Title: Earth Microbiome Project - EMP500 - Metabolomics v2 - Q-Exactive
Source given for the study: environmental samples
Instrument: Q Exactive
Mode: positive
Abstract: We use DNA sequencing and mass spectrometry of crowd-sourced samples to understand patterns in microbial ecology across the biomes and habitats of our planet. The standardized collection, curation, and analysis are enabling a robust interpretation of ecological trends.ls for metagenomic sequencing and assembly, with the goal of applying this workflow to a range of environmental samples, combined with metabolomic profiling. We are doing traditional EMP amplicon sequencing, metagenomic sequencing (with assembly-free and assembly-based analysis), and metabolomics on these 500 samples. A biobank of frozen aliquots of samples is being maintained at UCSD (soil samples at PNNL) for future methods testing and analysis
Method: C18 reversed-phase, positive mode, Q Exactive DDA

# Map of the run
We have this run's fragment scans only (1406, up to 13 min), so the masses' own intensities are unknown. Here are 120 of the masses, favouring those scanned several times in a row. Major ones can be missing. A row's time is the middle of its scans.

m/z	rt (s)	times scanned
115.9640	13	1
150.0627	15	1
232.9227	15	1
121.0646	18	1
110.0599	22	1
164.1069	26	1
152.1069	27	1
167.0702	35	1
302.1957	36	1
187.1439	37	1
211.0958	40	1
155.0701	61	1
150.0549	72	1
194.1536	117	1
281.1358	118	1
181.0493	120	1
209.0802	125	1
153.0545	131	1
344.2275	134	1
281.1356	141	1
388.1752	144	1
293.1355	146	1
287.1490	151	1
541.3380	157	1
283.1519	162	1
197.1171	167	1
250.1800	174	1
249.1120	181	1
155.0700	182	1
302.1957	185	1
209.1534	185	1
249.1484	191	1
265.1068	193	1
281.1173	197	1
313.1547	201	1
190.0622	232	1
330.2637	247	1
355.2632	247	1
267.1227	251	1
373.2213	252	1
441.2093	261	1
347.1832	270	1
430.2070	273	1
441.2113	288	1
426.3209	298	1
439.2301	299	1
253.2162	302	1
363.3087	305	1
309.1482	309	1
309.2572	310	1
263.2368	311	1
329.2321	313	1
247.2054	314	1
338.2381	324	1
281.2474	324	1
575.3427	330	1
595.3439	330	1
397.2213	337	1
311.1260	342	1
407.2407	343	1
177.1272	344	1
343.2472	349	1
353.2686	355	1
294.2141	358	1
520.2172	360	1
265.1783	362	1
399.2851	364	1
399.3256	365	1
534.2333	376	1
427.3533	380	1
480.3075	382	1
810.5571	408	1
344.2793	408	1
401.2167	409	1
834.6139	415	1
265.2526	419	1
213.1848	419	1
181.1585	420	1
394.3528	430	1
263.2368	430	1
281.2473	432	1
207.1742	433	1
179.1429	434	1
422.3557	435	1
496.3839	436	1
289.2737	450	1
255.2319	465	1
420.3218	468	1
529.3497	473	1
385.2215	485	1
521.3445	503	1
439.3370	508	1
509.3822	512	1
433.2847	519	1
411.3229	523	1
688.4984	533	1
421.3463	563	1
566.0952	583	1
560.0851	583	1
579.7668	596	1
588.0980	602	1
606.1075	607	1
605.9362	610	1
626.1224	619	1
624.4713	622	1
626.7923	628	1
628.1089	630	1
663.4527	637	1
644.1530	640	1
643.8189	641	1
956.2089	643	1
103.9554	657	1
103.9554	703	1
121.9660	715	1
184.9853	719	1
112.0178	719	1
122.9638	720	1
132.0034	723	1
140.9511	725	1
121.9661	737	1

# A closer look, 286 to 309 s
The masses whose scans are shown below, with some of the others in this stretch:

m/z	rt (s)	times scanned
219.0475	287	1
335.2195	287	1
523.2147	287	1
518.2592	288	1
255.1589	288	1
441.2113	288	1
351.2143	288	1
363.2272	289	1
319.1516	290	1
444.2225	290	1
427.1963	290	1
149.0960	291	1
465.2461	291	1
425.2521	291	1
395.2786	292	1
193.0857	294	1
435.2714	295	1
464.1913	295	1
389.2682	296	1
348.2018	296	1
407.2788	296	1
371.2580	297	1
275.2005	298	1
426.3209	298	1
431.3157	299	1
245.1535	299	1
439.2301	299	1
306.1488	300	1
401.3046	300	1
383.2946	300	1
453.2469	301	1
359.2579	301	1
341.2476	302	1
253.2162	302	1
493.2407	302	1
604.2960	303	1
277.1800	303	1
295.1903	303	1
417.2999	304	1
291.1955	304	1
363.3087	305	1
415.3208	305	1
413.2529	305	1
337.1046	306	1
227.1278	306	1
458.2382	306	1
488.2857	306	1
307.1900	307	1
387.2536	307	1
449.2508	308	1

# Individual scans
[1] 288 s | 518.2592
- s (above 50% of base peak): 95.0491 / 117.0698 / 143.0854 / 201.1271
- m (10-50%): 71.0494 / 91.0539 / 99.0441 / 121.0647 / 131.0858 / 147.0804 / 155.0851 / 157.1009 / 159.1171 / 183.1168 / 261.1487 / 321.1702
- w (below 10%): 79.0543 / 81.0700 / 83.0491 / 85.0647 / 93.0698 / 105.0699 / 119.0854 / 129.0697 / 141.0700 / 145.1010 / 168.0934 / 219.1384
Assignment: Ion C24H40NO11+, likely [M+NH4]+ of C24H36O11; structure open.
Fragment ions: 71.0494 C4H7O+; 79.0543 C6H7+; 81.0700 C6H9+; 83.0491 C5H7O+; 85.0647 C5H9O+; 91.0539 C7H7+; 93.0698 C7H9+; 95.0491 C6H7O+; 99.0441 C5H7O2+; 105.0699 C8H9+; 117.0698 C9H9+; 119.0854 C9H11+; 121.0647 C8H9O+; 129.0697 C10H9+; 131.0858 C10H11+; 141.0700 C11H9+; 143.0854 C11H11+; 145.1010 C11H13+; 147.0804 C10H11O+; 155.0851 C12H11+; 157.1009 C12H13+; 159.1171 C12H15+; 183.1168 C14H15+; 201.1271 C14H17O+; 219.1384 C14H19O2+; 261.1487 C16H21O3+; 321.1702 C18H25O5+ loss of C6H15NO6

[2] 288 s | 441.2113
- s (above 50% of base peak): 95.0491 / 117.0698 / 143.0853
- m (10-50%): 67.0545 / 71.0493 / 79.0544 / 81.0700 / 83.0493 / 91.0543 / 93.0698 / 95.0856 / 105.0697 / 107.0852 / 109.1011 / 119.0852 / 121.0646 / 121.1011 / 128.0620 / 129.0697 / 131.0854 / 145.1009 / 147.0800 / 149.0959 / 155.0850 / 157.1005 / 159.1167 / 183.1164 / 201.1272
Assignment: Ion C22H33O9+, likely [M+H]+ of C22H32O9; structure open.
Fragment ions: 67.0545 C5H7+; 71.0493 C4H7O+; 79.0544 C6H7+; 81.0700 C6H9+; 83.0493 C5H7O+; 91.0543 C7H7+; 93.0698 C7H9+; 95.0491 C6H7O+; 95.0856 C7H11+; 105.0697 C8H9+; 107.0852 C8H11+; 109.1011 C8H13+; 117.0698 C9H9+; 119.0852 C9H11+; 121.0646 C8H9O+; 121.1011 C9H13+; 128.0620 C10H8+•; 129.0697 C10H9+; 131.0854 C10H11+; 143.0853 C11H11+; 145.1009 C11H13+; 147.0800 C10H11O+; 149.0959 C10H13O+; 155.0850 C12H11+; 157.1005 C12H13+; 159.1167 C12H15+; 183.1164 C14H15+; 201.1272 C14H17O+

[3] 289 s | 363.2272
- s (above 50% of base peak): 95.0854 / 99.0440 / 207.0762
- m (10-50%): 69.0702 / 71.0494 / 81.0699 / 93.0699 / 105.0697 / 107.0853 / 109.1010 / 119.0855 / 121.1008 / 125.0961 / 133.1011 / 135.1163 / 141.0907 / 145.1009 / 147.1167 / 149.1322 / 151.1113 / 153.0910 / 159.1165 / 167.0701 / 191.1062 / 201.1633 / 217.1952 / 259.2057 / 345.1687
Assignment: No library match. Ranked ion formulas (unconfirmed): C20H31N2O4+ 0.70. Under C20H31N2O4+: fragment formulas: 259.2057 C18H27O+, 217.1952 C16H25+, 207.0762 C10H11N2O3+, 201.1633 C15H21+, 191.1062 C12H15O2+, 167.0701 C9H11O3+, 159.1165 C12H15+, 153.0910 C9H13O2+, 151.1113 C10H15O+, 149.1322 C11H17+, 147.1167 C11H15+, 145.1009 C11H13+, 141.0907 C8H13O2+, 135.1163 C10H15+, 133.1011 C10H13+, 125.0961 C8H13O+, 121.1008 C9H13+, 119.0855 C9H11+, 109.1010 C8H13+, 107.0853 C8H11+, 105.0697 C8H9+, 99.0440 C5H7O2+, 95.0854 C7H11+, 93.0699 C7H9+, 81.0699 C6H9+, 71.0494 C4H7O+, 69.0702 C5H9+.

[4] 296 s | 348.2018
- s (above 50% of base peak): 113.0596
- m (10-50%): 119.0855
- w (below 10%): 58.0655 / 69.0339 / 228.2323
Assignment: Tentatively Tetraethylene glycol dimethacrylate, C=C(C)C(=O)OCCOCCOCCOCCOC(=O)C(=C)C (C16H26O7, [M+NH4]+).
Possible structures for C16H26O7 [M+NH4]+ (probability): 51% Tetraethylene glycol dimethacrylate, C=C(C)C(=O)OCCOCCOCCOCCOC(=O)C(=C)C; 49% other
Fragment ions: 113.0596 C6H9O2+; 119.0855 C9H11+

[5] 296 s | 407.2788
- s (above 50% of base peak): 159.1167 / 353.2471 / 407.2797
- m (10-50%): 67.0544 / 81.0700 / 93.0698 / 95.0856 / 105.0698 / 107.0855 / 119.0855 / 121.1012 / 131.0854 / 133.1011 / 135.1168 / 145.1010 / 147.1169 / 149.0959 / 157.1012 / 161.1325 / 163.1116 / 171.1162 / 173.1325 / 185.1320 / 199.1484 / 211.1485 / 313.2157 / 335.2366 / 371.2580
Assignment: Ion C24H39O5+, likely [M+H]+ of C24H38O5; structure open. Class: Steroids and steroid derivatives.
Possible structures for C24H38O5 [M+H]+ (probability): 14% CC(CCC(=O)O)C1CCC2C3C(=O)C(O)C4CC(O)CCC4(C)C3CCC12C; 6% 3alpha,12beta-Dihydroxy-11-oxo-5beta-cholan-24-oic Acid, CC(CCC(=O)O)C1CCC2C3CCC4CC(O)CCC4(C)C3C(=O)C(O)C12C; 4% 7-Ketodeoxycholic acid, CC(CCC(=O)O)C1CCC2C3C(=O)CC4CC(O)CCC4(C)C3CC(O)C12C; 4% CC(CCC(=O)O)C1CCC2C3CCC4CC(O)CCC4(C)C3CC(=O)OC12C; 72% other
Fragment ions: 67.0544 C5H7+; 81.0700 C6H9+; 93.0698 C7H9+; 95.0856 C7H11+; 105.0698 C8H9+; 107.0855 C8H11+; 119.0855 C9H11+; 121.1012 C9H13+; 131.0854 C10H11+; 133.1011 C10H13+; 135.1168 C10H15+; 145.1010 C11H13+; 147.1169 C11H15+; 149.0959 C10H13O+; 157.1012 C12H13+; 159.1167 C12H15+; 161.1325 C12H17+; 163.1116 C11H15O+; 171.1162 C13H15+; 173.1325 C13H17+; 185.1320 C14H17+; 199.1484 C15H19+; 211.1485 C16H19+; 313.2157 C21H29O2+; 335.2366 C24H31O+; 353.2471 C24H33O2+ loss of 3 H2O; 371.2580 C24H35O3+ loss of 2 H2O; 407.2797 C24H39O5+ precursor

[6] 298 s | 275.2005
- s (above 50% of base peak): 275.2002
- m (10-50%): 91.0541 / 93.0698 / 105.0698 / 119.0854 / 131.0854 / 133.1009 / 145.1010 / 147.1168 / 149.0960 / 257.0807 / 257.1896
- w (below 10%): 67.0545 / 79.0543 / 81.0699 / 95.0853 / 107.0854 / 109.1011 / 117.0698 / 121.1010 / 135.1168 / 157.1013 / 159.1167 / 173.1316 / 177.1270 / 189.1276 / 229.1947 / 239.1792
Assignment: Ion formula C18H27O2+; adduct and structure open. Class: Fatty Acyls.
Fragment ions: 67.0545 C5H7+; 79.0543 C6H7+ loss of C12H20O2; 81.0699 C6H9+ loss of C12H18O2; 91.0541 C7H7+ loss of C11H20O2; 93.0698 C7H9+ loss of C11H18O2; 95.0853 C7H11+ loss of C11H16O2; 105.0698 C8H9+ loss of C10H18O2; 107.0854 C8H11+ loss of C10H16O2; 109.1011 C8H13+ loss of C10H14O2; 117.0698 C9H9+ loss of C9H18O2; 119.0854 C9H11+ loss of C9H16O2; 121.1010 C9H13+ loss of C9H14O2; 131.0854 C10H11+ loss of C8H16O2; 133.1009 C10H13+ loss of C8H14O2; 135.1168 C10H15+ loss of C8H12O2; 145.1010 C11H13+ loss of C7H14O2; 147.1168 C11H15+ loss of C7H12O2; 149.0960 C10H13O+ loss of C8H14O; 157.1013 C12H13+ loss of C6H14O2; 159.1167 C12H15+ loss of C6H12O2; 173.1316 C13H17+ loss of C5H10O2; 177.1270 C12H17O+ loss of C6H10O; 189.1276 C13H17O+ loss of C5H10O; 229.1947 C17H25+ loss of CH2O2; 239.1792 C18H23+ loss of 2 H2O; 257.1896 C18H25O+ loss of H2O; 275.2002 C18H27O2+ precursor

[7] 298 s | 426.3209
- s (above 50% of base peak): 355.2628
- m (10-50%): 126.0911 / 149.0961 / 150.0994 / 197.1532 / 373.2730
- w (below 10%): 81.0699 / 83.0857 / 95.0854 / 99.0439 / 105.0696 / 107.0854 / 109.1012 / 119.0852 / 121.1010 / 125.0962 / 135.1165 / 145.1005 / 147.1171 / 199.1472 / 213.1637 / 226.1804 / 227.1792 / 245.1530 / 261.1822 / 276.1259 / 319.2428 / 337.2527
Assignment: Ion formula C24H44NO5+; adduct and structure open. Class: Steroids and steroid derivatives.
Fragment ions: 81.0699 C6H9+; 83.0857 C6H11+; 95.0854 C7H11+; 99.0439 C5H7O2+; 105.0696 C8H9+; 107.0854 C8H11+; 109.1012 C8H13+; 119.0852 C9H11+; 121.1010 C9H13+; 125.0962 C8H13O+; 135.1165 C10H15+; 145.1005 C11H13+; 147.1171 C11H15+; 149.0961 C10H13O+; 197.1532 C12H21O2+; 199.1472 C15H19+; 213.1637 C16H21+; 226.1804 C13H24NO2+; 227.1792 C17H23+; 337.2527 C24H33O+; 355.2628 C24H35O2+; 373.2730 C24H37O3+ loss of 2 H2O + NH3

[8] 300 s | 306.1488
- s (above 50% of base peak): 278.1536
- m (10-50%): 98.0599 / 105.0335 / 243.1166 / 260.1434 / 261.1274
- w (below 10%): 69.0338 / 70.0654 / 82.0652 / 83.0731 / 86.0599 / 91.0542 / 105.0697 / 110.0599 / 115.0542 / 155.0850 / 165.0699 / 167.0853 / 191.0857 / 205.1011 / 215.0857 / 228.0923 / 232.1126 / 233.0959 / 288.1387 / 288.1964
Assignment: Tentative composition C20H20NO2+.
Fragment ions: 70.0654 C4H8N+; 91.0542 C7H7+; 98.0599 C5H8NO+; 105.0335 C7H5O+; 165.0699 C13H9+ loss of C7H11NO2; 167.0853 C13H11+ loss of C7H9NO2; 232.1126 C17H14N+ loss of C3H6O2; 243.1166 C19H15+ loss of CH5NO2; 260.1434 C19H18N+ loss of CH2O2; 261.1274 C19H17O+ loss of CH3NO; 278.1536 C19H20NO+ loss of CO; 288.1387 C20H18NO+ loss of H2O

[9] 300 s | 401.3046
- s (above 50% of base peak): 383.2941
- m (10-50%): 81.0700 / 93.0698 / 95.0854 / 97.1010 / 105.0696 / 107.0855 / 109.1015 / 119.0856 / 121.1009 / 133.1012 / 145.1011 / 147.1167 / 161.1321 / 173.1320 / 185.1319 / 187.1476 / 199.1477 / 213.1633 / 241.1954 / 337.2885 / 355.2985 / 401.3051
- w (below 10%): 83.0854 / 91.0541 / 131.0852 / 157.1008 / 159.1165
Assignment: Level 3: related to the [M+H-H2O]+ ion of Deoxycholic acid, CC(CCC(=O)O)C1CCC2C3CCC4CC(O)CCC4(C)C3CC(O)C12C, with +C2H2 (+26.0157 Da). Ion formula C26H41O3+. Probably C2H2 more (two carbons and a double bond); the site is not known. The formula is firmer than the structure.
Fragment ions: 81.0700 C6H9+; 83.0854 C6H11+; 91.0541 C7H7+; 93.0698 C7H9+; 95.0854 C7H11+; 105.0696 C8H9+; 107.0855 C8H11+; 109.1015 C8H13+; 119.0856 C9H11+; 121.1009 C9H13+; 131.0852 C10H11+; 133.1012 C10H13+; 145.1011 C11H13+; 147.1167 C11H15+; 157.1008 C12H13+; 159.1165 C12H15+; 161.1321 C12H17+; 173.1320 C13H17+; 185.1319 C14H17+; 187.1476 C14H19+; 199.1477 C15H19+; 213.1633 C16H21+ loss of C10H20O3; 241.1954 C18H25+ loss of C8H16O3; 337.2885 C25H37+ loss of CH2O2 + H2O; 383.2941 C26H39O2+ loss of H2O; 401.3051 C26H41O3+ precursor

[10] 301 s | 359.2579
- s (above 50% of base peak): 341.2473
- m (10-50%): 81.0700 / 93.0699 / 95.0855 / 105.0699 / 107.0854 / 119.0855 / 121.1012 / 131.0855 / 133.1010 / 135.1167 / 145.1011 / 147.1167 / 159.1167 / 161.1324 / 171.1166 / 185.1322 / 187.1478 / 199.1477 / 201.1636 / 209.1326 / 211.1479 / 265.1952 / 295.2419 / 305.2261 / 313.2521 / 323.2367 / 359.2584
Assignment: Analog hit: 12-Ketolithocholic acid | CC(CCC(=O)O)C1CCC2C3CCC4CC(O)CCC4(C)C3CC(=O)C12C | [M+H-H2O]+ | delta -14.0157 | -CH2. That gives C23H35O3+. The formula is firmer than the structure.
Fragment ions: 93.0699 C7H9+; 95.0855 C7H11+; 105.0699 C8H9+; 107.0854 C8H11+; 119.0855 C9H11+; 121.1012 C9H13+; 131.0855 C10H11+; 133.1010 C10H13+; 135.1167 C10H15+; 145.1011 C11H13+; 147.1167 C11H15+; 159.1167 C12H15+; 161.1324 C12H17+ loss of C11H18O3; 171.1166 C13H15+ loss of C10H20O3; 185.1322 C14H17+ loss of C9H18O3; 187.1478 C14H19+ loss of C9H16O3; 199.1477 C15H19+ loss of C8H16O3; 201.1636 C15H21+ loss of C8H14O3; 211.1479 C16H19+ loss of C7H16O3; 295.2419 C22H31+ loss of CH2O2 + H2O; 305.2261 C23H29+ loss of 3 H2O; 313.2521 C22H33O+ loss of CH2O2; 323.2367 C23H31O+ loss of 2 H2O; 341.2473 C23H33O2+ loss of H2O; 359.2584 C23H35O3+ precursor

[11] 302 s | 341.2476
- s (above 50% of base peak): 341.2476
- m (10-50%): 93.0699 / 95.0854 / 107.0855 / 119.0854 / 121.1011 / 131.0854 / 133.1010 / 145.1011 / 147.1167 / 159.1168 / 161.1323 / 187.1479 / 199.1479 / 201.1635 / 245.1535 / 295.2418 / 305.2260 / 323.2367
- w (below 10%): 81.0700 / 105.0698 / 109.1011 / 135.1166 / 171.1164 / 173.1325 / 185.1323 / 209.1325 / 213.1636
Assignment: Ion formula C23H33O2+; adduct and structure open.
Fragment ions: 81.0700 C6H9+; 93.0699 C7H9+; 95.0854 C7H11+; 105.0698 C8H9+; 107.0855 C8H11+; 109.1011 C8H13+; 119.0854 C9H11+; 121.1011 C9H13+; 131.0854 C10H11+; 133.1010 C10H13+; 135.1166 C10H15+; 145.1011 C11H13+ loss of C12H20O2; 147.1167 C11H15+ loss of C12H18O2; 159.1168 C12H15+ loss of C11H18O2; 161.1323 C12H17+ loss of C11H16O2; 171.1164 C13H15+ loss of C10H18O2; 173.1325 C13H17+ loss of C10H16O2; 185.1323 C14H17+ loss of C9H16O2; 187.1479 C14H19+ loss of C9H14O2; 199.1479 C15H19+ loss of C8H14O2; 201.1635 C15H21+ loss of C8H12O2; 209.1325 C16H17+ loss of C7H16O2; 213.1636 C16H21+ loss of C7H12O2; 245.1535 C16H21O2+ loss of C7H12; 295.2418 C22H31+ loss of CH2O2; 305.2260 C23H29+ loss of 2 H2O; 323.2367 C23H31O+ loss of H2O; 341.2476 C23H33O2+ precursor

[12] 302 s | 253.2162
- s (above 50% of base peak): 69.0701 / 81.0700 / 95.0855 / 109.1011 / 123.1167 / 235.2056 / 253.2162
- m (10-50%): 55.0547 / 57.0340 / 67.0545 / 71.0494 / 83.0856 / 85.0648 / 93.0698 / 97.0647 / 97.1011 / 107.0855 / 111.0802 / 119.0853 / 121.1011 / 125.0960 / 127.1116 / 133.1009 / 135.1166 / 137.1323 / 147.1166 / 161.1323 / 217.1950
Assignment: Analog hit: FA 18:1;O2 | [M+H-H2O]+ | delta -44.0262 | -C2H4O. Ion formula C16H29O2+. The formula is firmer than the structure.
Fragment ions: 55.0547 C4H7+ loss of C12H22O2; 57.0340 C3H5O+ loss of C13H24O; 67.0545 C5H7+ loss of C11H22O2; 69.0701 C5H9+ loss of C11H20O2; 71.0494 C4H7O+ loss of C12H22O; 81.0700 C6H9+ loss of C10H20O2; 83.0856 C6H11+ loss of C10H18O2; 85.0648 C5H9O+ loss of C11H20O; 93.0698 C7H9+ loss of C9H20O2; 95.0855 C7H11+ loss of C9H18O2; 97.0647 C6H9O+ loss of C10H20O; 97.1011 C7H13+ loss of C9H16O2; 107.0855 C8H11+ loss of C8H18O2; 109.1011 C8H13+ loss of C8H16O2; 111.0802 C7H11O+ loss of C9H18O; 119.0853 C9H11+; 121.1011 C9H13+ loss of C7H16O2; 123.1167 C9H15+ loss of C7H14O2; 125.0960 C8H13O+ loss of C8H16O; 133.1009 C10H13+; 135.1166 C10H15+ loss of C6H14O2; 137.1323 C10H17+ loss of C6H12O2; 217.1950 C16H25+ loss of 2 H2O; 235.2056 C16H27O+ loss of H2O; 253.2162 C16H29O2+ precursor

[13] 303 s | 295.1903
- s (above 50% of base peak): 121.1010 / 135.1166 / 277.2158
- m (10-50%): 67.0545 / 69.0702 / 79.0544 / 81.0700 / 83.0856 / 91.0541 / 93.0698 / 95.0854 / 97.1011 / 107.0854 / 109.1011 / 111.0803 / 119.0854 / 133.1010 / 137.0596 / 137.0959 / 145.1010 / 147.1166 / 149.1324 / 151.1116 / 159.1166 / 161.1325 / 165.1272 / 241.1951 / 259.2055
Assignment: Ion C17H27O4+, likely [M+H]+ of C17H26O4; structure open.
Fragment ions: 67.0545 C5H7+; 69.0702 C5H9+; 79.0544 C6H7+; 81.0700 C6H9+; 83.0856 C6H11+; 91.0541 C7H7+; 93.0698 C7H9+; 95.0854 C7H11+; 97.1011 C7H13+ loss of C10H14O4; 107.0854 C8H11+ loss of C9H16O4; 109.1011 C8H13+ loss of C9H14O4; 111.0803 C7H11O+ loss of C10H16O3; 119.0854 C9H11+ loss of C8H16O4; 121.1010 C9H13+ loss of C8H14O4; 133.1010 C10H13+ loss of C7H14O4; 135.1166 C10H15+ loss of C7H12O4; 137.0596 C8H9O2+ loss of C9H18O2; 137.0959 C9H13O+ loss of C8H14O3; 145.1010 C11H13+ loss of C6H14O4; 147.1166 C11H15+ loss of C6H12O4; 149.1324 C11H17+ loss of C6H10O4; 151.1116 C10H15O+ loss of C7H12O3; 159.1166 C12H15+ loss of C5H12O4; 161.1325 C12H17+ loss of C5H10O4; 165.1272 C11H17O+ loss of C6H10O3

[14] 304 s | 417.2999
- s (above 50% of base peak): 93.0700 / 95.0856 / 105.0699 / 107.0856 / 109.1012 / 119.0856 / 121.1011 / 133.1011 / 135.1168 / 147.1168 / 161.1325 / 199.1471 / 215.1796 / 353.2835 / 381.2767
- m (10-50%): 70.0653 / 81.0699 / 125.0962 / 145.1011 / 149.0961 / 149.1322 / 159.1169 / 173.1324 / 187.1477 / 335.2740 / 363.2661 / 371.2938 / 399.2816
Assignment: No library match. No formula scored well. Neutral losses: CH2O2 to 371.2938, CH2O2 + H2O to 353.2835. Small ions: 173.1324 C13H17+, 161.1325 C12H17+, 159.1169 C12H15+, 149.1322 C11H17+, 149.0961 C10H13O+, 147.1168 C11H15+, 145.1011 C11H13+, 135.1168 C10H15+, 133.1011 C10H13+, 125.0962 C8H13O+, 121.1011 C9H13+, 119.0856 C9H11+, 109.1012 C8H13+, 107.0856 C8H11+, 105.0699 C8H9+, 95.0856 C7H11+, 93.0700 C7H9+, 81.0699 C6H9+, 70.0653 C4H8N+.

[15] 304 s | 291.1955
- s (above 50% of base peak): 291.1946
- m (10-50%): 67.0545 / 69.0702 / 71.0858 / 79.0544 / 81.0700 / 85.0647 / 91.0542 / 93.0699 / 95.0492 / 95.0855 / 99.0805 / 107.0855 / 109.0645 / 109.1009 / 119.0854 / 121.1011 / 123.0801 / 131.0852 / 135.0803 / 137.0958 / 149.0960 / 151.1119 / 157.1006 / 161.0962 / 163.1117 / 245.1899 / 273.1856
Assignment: Ion formula C18H27O3+; adduct and structure open.
Fragment ions: 67.0545 C5H7+; 69.0702 C5H9+; 71.0858 C5H11+; 79.0544 C6H7+; 81.0700 C6H9+; 85.0647 C5H9O+; 91.0542 C7H7+; 93.0699 C7H9+ loss of C11H18O3; 95.0492 C6H7O+ loss of C12H20O2; 95.0855 C7H11+ loss of C11H16O3; 99.0805 C6H11O+ loss of C12H16O2; 107.0855 C8H11+ loss of C10H16O3; 109.0645 C7H9O+ loss of C11H18O2; 109.1009 C8H13+ loss of C10H14O3; 119.0854 C9H11+ loss of C9H16O3; 121.1011 C9H13+ loss of C9H14O3; 123.0801 C8H11O+ loss of C10H16O2; 131.0852 C10H11+ loss of C8H16O3; 135.0803 C9H11O+ loss of C9H16O2; 137.0958 C9H13O+ loss of C9H14O2; 149.0960 C10H13O+ loss of C8H14O2; 151.1119 C10H15O+ loss of C8H12O2; 157.1006 C12H13+ loss of C6H14O3; 161.0962 C11H13O+ loss of C7H14O2; 163.1117 C11H15O+ loss of C7H12O2; 245.1899 C17H25O+ loss of CH2O2; 273.1856 C18H25O2+ loss of H2O; 291.1946 C18H27O3+ precursor

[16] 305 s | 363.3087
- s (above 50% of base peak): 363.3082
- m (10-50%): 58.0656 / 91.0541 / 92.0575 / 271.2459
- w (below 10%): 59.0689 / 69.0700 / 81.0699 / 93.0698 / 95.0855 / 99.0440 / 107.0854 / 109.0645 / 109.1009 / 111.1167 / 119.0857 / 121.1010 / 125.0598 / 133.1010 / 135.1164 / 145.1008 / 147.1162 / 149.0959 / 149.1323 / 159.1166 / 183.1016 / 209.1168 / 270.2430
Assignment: Ion formula C23H40NO2+; adduct and structure open. The selected precursor is its M+1 isotope peak.

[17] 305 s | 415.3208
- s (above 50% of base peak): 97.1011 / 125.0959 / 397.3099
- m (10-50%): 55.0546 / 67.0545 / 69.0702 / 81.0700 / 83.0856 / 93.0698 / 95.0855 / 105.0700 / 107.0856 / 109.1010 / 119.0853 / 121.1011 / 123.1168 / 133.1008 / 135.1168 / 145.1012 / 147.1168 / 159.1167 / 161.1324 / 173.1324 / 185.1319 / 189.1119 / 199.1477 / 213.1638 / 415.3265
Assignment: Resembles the [M+H-H2O]+ spectrum of cholestan-6-oxo-3,5-diol (LMST01010126) (CC(C)CCCC(C)C1CCC2C3CC(=O)C4(O)CC(O)CCC4(C)C3CCC12C, m/z 401.3414); the precursor differs by +O -H2. That gives C27H43O3+. The formula is firmer than the structure.
Fragment ions: 55.0546 C4H7+; 67.0545 C5H7+; 69.0702 C5H9+; 81.0700 C6H9+; 83.0856 C6H11+; 93.0698 C7H9+; 95.0855 C7H11+; 97.1011 C7H13+; 105.0700 C8H9+; 107.0856 C8H11+; 109.1010 C8H13+; 119.0853 C9H11+; 121.1011 C9H13+; 123.1168 C9H15+; 125.0959 C8H13O+; 133.1008 C10H13+; 135.1168 C10H15+; 145.1012 C11H13+; 147.1168 C11H15+; 159.1167 C12H15+; 161.1324 C12H17+; 173.1324 C13H17+; 185.1319 C14H17+; 199.1477 C15H19+; 213.1638 C16H21+; 397.3099 C27H41O2+ loss of H2O

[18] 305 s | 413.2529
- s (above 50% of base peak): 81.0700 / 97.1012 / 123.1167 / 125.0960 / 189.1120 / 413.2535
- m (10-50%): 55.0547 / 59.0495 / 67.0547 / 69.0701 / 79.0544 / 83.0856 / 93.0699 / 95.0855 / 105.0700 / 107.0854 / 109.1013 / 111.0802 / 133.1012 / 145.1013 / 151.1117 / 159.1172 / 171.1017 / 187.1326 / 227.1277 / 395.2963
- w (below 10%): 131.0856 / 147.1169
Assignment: Tentative composition C22H37O7+. This ion alone may not settle the call.
Fragment ions: 55.0547 C4H7+; 59.0495 C3H7O+; 67.0547 C5H7+; 69.0701 C5H9+; 79.0544 C6H7+; 81.0700 C6H9+; 83.0856 C6H11+; 93.0699 C7H9+; 95.0855 C7H11+; 97.1012 C7H13+; 105.0700 C8H9+; 107.0854 C8H11+; 109.1013 C8H13+; 111.0802 C7H11O+; 123.1167 C9H15+; 125.0960 C8H13O+; 131.0856 C10H11+; 133.1012 C10H13+; 145.1013 C11H13+; 147.1169 C11H15+; 151.1117 C10H15O+; 159.1172 C12H15+; 171.1017 C9H15O3+; 187.1326 C10H19O3+; 189.1120 C9H17O4+; 227.1277 C12H19O4+ loss of C10H18O3; 413.2535 C22H37O7+ precursor

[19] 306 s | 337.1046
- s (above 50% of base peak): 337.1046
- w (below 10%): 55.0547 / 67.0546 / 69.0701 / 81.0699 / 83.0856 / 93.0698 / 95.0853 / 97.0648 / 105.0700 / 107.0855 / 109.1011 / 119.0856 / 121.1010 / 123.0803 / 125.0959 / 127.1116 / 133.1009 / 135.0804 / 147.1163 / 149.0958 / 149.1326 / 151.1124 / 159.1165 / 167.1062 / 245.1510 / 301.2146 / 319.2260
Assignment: Ion C18H18NaO5+, likely [M+Na]+ of C18H18O5; structure open.
Fragment ions: 55.0547 C4H7+; 67.0546 C5H7+; 69.0701 C5H9+; 81.0699 C6H9+; 83.0856 C6H11+; 93.0698 C7H9+; 95.0853 C7H11+; 97.0648 C6H9O+; 105.0700 C8H9+; 107.0855 C8H11+; 109.1011 C8H13+; 119.0856 C9H11+; 121.1010 C9H13+; 123.0803 C8H11O+; 125.0959 C8H13O+; 133.1009 C10H13+; 135.0804 C9H11O+; 147.1163 C11H15+ loss of C7H3NaO5; 149.0958 C10H13O+ loss of C8H5NaO4; 151.1124 C10H15O+ loss of C8H3NaO4; 159.1165 C12H15+ loss of C6H3NaO5; 167.1062 C10H15O2+ loss of C8H3NaO3; 337.1046 C18H18NaO5+ precursor

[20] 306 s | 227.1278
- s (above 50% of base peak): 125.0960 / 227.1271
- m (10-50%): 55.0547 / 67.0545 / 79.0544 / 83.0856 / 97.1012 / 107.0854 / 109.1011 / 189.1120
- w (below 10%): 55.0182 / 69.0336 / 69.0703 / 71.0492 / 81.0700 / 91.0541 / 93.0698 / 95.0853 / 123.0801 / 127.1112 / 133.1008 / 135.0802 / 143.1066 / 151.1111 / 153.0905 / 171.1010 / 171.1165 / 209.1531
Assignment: Ion formula C12H19O4+; adduct and structure open.
Fragment ions: 55.0182 C3H3O+ loss of C9H16O3; 55.0547 C4H7+ loss of C8H12O4; 67.0545 C5H7+ loss of C7H12O4; 69.0336 C4H5O+ loss of C8H14O3; 69.0703 C5H9+ loss of C7H10O4; 71.0492 C4H7O+ loss of C8H12O3; 79.0544 C6H7+ loss of C6H12O4; 81.0700 C6H9+ loss of C6H10O4; 83.0856 C6H11+ loss of C6H8O4; 91.0541 C7H7+ loss of C5H12O4; 93.0698 C7H9+ loss of C5H10O4; 95.0853 C7H11+ loss of C5H8O4; 97.1012 C7H13+ loss of C5H6O4; 107.0854 C8H11+ loss of C4H8O4; 109.1011 C8H13+ loss of C4H6O4; 123.0801 C8H11O+ loss of C4H8O3; 125.0960 C8H13O+ loss of C4H6O3; 127.1112 C8H15O+ loss of C4H4O3; 133.1008 C10H13+ loss of C2H6O4; 135.0802 C9H11O+ loss of C3H8O3; 143.1066 C8H15O2+ loss of C4H4O2; 151.1111 C10H15O+ loss of C2H4O3; 153.0905 C9H13O2+ loss of C3H6O2; 171.1010 C9H15O3+ loss of C3H4O; 189.1120 C9H17O4+ loss of C3H2; 227.1271 C12H19O4+ precursor

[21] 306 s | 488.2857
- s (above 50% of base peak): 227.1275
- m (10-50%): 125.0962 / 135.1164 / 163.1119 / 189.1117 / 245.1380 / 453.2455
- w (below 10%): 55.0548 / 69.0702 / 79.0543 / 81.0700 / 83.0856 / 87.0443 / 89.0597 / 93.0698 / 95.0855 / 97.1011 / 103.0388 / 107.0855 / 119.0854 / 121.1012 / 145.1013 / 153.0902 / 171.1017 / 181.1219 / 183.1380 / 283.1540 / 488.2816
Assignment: Tentative composition C24H42NO9+. This ion alone may not settle the call.
Fragment ions: 55.0548 C4H7+; 69.0702 C5H9+; 81.0700 C6H9+; 83.0856 C6H11+; 93.0698 C7H9+; 95.0855 C7H11+; 97.1011 C7H13+; 103.0388 C4H7O3+; 107.0855 C8H11+; 119.0854 C9H11+; 121.1012 C9H13+; 125.0962 C8H13O+; 135.1164 C10H15+; 145.1013 C11H13+; 153.0902 C9H13O2+; 163.1119 C11H15O+; 171.1017 C9H15O3+; 181.1219 C11H17O2+; 183.1380 C11H19O2+; 189.1117 C9H17O4+; 227.1275 C12H19O4+; 245.1380 C12H21O5+; 283.1540 C15H23O5+; 488.2816 C24H42NO9+ precursor

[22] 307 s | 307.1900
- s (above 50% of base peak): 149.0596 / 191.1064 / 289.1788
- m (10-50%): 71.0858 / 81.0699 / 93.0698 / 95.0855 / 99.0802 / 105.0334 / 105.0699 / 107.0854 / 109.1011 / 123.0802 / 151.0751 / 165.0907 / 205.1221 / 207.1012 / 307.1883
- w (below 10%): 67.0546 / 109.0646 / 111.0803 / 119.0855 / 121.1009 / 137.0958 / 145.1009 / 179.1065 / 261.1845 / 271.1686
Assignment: Tentative composition C18H27O4+.
Fragment ions: 67.0546 C5H7+; 71.0858 C5H11+; 81.0699 C6H9+; 93.0698 C7H9+; 95.0855 C7H11+; 99.0802 C6H11O+; 105.0334 C7H5O+; 105.0699 C8H9+; 107.0854 C8H11+; 109.0646 C7H9O+ loss of C11H18O3; 109.1011 C8H13+ loss of C10H14O4; 111.0803 C7H11O+ loss of C11H16O3; 119.0855 C9H11+ loss of C9H16O4; 121.1009 C9H13+ loss of C9H14O4; 123.0802 C8H11O+ loss of C10H16O3; 137.0958 C9H13O+ loss of C9H14O3; 145.1009 C11H13+ loss of C7H14O4; 149.0596 C9H9O2+ loss of C9H18O2; 151.0751 C9H11O2+ loss of C9H16O2; 165.0907 C10H13O2+ loss of C8H14O2; 179.1065 C11H15O2+ loss of C7H12O2; 191.1064 C12H15O2+ loss of C6H12O2; 205.1221 C13H17O2+ loss of C5H10O2; 207.1012 C12H15O3+ loss of C6H12O; 261.1845 C17H25O2+ loss of CH2O2; 271.1686 C18H23O2+ loss of 2 H2O; 289.1788 C18H25O3+ loss of H2O; 307.1883 C18H27O4+ precursor

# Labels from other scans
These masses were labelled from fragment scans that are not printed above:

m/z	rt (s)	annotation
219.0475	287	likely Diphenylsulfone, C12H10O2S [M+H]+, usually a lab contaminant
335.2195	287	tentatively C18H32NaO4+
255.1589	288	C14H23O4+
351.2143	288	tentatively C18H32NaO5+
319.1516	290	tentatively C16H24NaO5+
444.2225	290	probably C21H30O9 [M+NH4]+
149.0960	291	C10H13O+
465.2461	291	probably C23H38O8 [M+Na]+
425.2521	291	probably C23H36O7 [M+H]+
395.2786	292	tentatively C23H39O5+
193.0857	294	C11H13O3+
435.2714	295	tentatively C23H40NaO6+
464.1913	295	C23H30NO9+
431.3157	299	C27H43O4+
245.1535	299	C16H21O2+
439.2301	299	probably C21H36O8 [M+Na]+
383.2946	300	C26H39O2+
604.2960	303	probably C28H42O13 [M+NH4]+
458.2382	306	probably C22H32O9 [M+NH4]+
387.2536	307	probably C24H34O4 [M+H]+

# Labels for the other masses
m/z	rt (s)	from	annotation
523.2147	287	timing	probably [M+Na]+ of the molecule that gives 518.2592 (C24H36O11)
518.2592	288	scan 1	probably C24H36O11 [M+NH4]+
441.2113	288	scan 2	probably C22H32O9 [M+H]+
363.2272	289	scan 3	unassigned
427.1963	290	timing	probably [M+H]+ of the molecule that gives 444.2225 (C21H30O9)
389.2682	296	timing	probably [M+H-H2O]+ of the molecule that gives 407.2788 (C24H38O5)
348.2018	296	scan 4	tentatively Tetraethylene glycol dimethacrylate, C16H26O7 [M+NH4]+, usually a lab contaminant
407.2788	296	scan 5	probably C24H38O5 [M+H]+
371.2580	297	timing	probably [M+H-2H2O]+ of the molecule that gives 407.2788 (C24H38O5)
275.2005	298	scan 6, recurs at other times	C18H27O2+ (perhaps background, or a peak's tail)
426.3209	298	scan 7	C24H44NO5+
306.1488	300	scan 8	tentatively C20H20NO2+
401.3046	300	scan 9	C26H41O3+
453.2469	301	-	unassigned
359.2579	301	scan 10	C23H35O3+
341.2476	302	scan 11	C23H33O2+
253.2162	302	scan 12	C16H29O2+
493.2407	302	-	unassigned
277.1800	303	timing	probably [M+H-H2O]+ of the molecule that gives 295.1903 (C17H26O4)
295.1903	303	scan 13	probably C17H26O4 [M+H]+
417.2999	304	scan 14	unassigned
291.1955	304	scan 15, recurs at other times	C18H27O3+ (perhaps background, or a peak's tail)
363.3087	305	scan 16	perhaps an isotope peak of C23H40NO2+
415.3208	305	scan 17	C27H43O3+
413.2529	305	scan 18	tentatively C22H37O7+
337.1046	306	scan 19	probably C18H18O5 [M+Na]+
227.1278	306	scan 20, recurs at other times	C12H19O4+ (perhaps background, or a peak's tail)
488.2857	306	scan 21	tentatively C24H42NO9+
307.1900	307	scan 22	tentatively C18H27O4+
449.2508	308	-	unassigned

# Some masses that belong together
- At 288 s, 2 masses probably come from one molecule, C24H36O11: 518.2592 [M+NH4]+ and 523.2147 [M+Na]+.
- At 290 s, 2 masses probably come from one molecule, C21H30O9: 444.2225 [M+NH4]+ and 427.1963 [M+H]+.
- At 296 s, 3 masses probably come from one molecule, C24H38O5: 407.2788 [M+H]+, 389.2682 [M+H-H2O]+ and 371.2580 [M+H-2H2O]+.
- At 303 s, 2 masses probably come from one molecule, C17H26O4: 295.1903 [M+H]+ and 277.1800 [M+H-H2O]+.